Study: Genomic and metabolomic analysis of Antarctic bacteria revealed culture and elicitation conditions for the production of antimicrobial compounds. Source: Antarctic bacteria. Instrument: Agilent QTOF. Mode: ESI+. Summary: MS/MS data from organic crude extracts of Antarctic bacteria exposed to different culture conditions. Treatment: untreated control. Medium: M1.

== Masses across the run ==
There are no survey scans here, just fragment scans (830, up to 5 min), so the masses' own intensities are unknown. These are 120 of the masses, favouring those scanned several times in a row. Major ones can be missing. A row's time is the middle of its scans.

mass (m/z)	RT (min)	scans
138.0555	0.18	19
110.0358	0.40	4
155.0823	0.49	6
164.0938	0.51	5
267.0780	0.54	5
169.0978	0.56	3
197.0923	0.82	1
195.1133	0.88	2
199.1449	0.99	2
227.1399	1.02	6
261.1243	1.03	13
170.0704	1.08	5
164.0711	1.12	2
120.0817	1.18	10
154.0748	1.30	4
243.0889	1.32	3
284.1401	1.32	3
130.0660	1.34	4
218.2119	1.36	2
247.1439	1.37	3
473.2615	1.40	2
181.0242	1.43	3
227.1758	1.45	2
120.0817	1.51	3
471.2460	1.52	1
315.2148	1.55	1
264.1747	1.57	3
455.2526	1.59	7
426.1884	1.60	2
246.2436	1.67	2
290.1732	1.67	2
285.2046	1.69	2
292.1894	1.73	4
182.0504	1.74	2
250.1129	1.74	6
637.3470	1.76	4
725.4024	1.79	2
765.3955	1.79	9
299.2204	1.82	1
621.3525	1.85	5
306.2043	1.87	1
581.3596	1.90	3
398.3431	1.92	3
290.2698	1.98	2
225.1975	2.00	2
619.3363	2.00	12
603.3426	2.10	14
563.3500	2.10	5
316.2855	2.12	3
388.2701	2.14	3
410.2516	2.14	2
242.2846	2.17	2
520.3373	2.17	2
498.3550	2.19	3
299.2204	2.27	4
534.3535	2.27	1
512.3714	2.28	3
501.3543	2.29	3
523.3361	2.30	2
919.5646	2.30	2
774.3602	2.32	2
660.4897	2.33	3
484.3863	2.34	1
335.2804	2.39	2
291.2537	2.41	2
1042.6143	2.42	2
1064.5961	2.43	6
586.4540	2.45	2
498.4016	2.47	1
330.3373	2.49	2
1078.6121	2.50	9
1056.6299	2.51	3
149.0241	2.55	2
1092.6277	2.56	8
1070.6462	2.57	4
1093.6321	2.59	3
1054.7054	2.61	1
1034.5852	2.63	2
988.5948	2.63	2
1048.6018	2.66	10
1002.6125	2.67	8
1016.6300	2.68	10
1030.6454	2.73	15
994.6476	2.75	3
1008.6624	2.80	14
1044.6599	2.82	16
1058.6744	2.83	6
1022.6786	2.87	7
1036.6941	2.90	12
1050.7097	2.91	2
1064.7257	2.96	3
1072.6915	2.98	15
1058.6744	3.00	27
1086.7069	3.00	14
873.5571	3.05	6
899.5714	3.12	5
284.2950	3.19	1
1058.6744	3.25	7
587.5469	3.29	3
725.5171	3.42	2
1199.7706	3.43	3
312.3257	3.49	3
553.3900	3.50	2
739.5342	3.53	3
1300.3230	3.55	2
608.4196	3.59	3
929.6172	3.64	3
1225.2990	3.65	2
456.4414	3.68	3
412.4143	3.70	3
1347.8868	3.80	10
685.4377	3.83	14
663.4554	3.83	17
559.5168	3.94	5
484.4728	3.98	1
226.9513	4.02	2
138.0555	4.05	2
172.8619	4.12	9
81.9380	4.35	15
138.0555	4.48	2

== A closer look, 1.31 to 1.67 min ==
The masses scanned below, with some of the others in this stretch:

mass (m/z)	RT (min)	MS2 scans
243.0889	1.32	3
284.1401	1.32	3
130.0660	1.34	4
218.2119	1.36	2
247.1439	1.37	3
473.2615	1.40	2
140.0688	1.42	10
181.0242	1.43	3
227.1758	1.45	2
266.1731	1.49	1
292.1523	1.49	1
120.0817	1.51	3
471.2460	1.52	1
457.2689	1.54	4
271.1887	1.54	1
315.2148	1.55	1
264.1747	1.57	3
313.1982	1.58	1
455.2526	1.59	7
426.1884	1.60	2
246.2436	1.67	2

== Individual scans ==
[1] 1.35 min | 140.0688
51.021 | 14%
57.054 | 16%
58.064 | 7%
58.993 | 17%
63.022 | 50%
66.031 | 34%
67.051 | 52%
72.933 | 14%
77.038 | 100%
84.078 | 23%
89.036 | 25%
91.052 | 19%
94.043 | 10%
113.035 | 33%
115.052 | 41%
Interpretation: Best ion formula, uncertain: C7H10NO2+. Much of the strong signal is not assigned to this ion.

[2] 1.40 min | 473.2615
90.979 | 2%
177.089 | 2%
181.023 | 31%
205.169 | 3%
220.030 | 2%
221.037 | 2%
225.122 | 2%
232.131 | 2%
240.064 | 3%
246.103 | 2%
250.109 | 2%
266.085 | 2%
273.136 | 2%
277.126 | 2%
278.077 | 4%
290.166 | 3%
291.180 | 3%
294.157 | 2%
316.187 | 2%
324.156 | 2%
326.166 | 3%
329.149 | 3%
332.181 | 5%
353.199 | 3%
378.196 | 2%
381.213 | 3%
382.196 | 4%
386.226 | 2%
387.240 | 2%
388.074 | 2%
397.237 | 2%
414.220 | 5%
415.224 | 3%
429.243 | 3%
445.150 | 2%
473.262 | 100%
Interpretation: Neutral losses: C3H9NO2 to 382.196. Formula candidates: C24H38N2NaO6+, score 0.08. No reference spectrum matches.

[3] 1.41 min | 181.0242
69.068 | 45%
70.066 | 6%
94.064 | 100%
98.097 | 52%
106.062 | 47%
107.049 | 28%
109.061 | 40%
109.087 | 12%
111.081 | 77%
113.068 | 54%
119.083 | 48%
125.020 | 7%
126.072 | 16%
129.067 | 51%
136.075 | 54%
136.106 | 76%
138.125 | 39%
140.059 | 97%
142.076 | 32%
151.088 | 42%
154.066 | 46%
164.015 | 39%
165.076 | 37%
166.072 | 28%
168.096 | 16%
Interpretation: Small ions: 69.068 C5H9+. Formula: undetermined. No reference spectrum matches.

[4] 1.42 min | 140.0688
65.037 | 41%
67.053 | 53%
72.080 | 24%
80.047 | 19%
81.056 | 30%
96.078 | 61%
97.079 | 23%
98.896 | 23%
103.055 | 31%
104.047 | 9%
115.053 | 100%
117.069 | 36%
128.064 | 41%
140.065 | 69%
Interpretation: Neutral losses: C2H4O2 to 80.047, C2H5NO2 to 65.037. Small ions: 72.080 C4H10N+. Formula: undetermined. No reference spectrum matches.

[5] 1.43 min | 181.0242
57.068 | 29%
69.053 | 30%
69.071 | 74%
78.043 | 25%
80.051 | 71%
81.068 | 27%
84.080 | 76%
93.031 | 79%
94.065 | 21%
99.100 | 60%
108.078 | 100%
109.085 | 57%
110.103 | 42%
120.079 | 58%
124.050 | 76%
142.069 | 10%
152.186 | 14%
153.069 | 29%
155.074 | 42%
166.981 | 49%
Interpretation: Formula: undetermined. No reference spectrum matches.

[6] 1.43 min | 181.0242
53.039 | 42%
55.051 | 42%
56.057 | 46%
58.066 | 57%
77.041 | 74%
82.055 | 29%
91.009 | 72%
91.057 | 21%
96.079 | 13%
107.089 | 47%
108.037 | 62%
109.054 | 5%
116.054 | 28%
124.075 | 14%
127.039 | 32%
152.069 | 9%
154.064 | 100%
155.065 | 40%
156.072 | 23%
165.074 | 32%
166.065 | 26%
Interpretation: Ion formula C10H6NaO2+; adduct and structure open. This ion alone may not settle the call. Much of the strong signal is not assigned to this ion.

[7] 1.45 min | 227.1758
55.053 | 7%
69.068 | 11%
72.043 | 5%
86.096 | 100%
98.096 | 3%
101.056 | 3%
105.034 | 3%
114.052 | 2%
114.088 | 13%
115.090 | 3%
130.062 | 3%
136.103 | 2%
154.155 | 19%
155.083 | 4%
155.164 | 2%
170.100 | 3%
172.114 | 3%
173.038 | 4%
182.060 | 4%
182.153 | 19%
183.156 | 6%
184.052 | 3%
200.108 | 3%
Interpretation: Ion formula C12H23N2O2+; adduct and structure open. Class: Carboxylic acids and derivatives. This scan alone may not settle the call.
Ranked candidates:
0.21 Leucylleucine, CC(C)CC(N)C(=O)NC(CC(C)C)C(=O)O as [M+H-H2O]+
0.05 Cyclo(L-leucyl-leucyl), CC(C)CC1NC(=O)C(CC(C)C)NC1=O as [M+H]+
0.05 Cyclo-(Leu-Ile), CCC(C)C1N=C(O)C(CC(C)C)N=C1O as [M+H]+
0.69 none of these
Fragment ions:
182.153 C11H20NO+
86.096 C5H12N+
72.043 C3H6NO+
55.053 C4H7+

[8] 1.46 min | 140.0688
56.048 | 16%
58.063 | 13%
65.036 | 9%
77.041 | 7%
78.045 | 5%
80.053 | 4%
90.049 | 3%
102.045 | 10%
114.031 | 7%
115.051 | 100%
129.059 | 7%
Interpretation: Best ion formula, uncertain: C7H10NO2+. This scan alone may not settle the call. Much of the strong signal is not assigned to this ion.

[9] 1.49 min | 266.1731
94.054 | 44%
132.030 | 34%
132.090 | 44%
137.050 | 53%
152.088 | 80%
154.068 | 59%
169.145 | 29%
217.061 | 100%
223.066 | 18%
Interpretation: Best ion formula, uncertain: C15H24NO3+. This scan alone may not settle the call.

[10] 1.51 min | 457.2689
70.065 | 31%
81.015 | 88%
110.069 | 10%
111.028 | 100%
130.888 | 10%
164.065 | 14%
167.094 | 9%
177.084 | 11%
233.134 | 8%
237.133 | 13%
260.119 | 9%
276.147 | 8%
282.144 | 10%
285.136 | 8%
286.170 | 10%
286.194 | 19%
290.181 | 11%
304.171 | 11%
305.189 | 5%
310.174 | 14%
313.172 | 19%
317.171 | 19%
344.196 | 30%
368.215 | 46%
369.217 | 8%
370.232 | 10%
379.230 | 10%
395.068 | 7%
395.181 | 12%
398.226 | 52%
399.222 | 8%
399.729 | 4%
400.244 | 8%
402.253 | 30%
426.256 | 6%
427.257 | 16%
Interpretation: Neutral losses: CH2O to 427.257. Small ions: 70.065 C4H8N+. Formula: undetermined. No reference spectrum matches.

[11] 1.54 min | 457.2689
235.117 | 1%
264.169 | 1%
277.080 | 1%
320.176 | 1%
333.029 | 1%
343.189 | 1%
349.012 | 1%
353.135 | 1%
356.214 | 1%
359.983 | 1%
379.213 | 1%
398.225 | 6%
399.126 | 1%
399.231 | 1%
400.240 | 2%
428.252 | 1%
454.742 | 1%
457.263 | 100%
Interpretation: Formula: undetermined. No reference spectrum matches.

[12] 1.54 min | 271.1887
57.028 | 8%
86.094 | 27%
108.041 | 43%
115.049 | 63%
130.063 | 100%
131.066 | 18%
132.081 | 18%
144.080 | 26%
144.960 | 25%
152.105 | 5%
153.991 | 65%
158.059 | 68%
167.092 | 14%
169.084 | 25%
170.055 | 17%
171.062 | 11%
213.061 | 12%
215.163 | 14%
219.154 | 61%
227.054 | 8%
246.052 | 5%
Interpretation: Small ions: 132.081 C9H10N+. Formula: undetermined. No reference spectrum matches.

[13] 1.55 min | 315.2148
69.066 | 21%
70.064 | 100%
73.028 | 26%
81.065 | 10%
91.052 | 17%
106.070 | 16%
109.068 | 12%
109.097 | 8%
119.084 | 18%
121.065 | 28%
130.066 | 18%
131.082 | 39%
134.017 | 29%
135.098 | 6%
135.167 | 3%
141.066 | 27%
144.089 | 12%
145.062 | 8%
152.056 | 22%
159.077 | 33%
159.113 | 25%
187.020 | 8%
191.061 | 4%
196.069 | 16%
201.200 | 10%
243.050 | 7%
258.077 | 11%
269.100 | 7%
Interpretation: Small ions: 73.028 C3H5O2+, 70.064 C4H8N+. Formula: undetermined. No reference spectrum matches.

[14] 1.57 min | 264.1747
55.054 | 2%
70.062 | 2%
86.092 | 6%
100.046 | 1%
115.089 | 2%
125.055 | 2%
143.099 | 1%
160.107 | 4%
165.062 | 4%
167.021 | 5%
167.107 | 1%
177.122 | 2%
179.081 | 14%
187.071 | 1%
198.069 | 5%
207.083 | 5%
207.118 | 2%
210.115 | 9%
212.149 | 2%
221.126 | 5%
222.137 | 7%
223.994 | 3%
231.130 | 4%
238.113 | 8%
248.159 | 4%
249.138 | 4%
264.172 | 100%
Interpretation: Best ion formula, uncertain: C19H22N+. This scan alone may not settle the call.

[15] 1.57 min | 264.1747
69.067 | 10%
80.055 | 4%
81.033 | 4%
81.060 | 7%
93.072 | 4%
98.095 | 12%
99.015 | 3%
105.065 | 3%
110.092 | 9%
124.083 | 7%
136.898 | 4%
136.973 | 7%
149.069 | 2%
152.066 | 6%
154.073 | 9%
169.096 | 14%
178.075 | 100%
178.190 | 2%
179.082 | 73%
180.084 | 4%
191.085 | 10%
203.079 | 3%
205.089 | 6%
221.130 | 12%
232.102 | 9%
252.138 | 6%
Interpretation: Best ion formula, uncertain: C19H22N+. This scan alone may not settle the call. Much of the strong signal is not assigned to this ion.

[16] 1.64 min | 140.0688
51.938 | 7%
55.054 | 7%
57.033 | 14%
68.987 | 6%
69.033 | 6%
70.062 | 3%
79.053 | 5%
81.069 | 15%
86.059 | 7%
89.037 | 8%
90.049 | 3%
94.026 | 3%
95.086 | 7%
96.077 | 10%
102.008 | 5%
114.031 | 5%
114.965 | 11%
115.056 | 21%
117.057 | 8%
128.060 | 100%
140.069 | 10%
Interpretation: Best ion formula, uncertain: C5H11NNaO2+. This scan alone may not settle the call. Much of the strong signal is not assigned to this ion.

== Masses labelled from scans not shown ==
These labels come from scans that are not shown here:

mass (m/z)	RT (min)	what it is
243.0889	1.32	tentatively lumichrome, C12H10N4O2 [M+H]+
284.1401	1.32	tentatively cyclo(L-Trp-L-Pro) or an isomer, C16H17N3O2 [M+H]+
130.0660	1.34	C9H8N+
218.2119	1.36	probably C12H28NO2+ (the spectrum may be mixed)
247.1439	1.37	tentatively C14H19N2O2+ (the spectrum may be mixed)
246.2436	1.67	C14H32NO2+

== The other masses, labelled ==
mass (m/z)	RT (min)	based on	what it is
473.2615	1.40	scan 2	unknown
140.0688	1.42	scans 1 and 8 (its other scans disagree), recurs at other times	tentatively C7H10NO2+ (the spectrum may be mixed) (perhaps background, or a peak's tail)
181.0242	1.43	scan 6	probably C10H6NaO2+ (the spectrum may be mixed)
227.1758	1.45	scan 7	probably C12H23N2O2+
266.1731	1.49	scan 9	tentatively C15H24NO3+
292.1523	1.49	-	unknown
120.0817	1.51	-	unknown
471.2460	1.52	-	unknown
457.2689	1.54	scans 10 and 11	unknown
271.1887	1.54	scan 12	unknown
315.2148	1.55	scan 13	unknown
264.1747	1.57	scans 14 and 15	tentatively C19H22N+
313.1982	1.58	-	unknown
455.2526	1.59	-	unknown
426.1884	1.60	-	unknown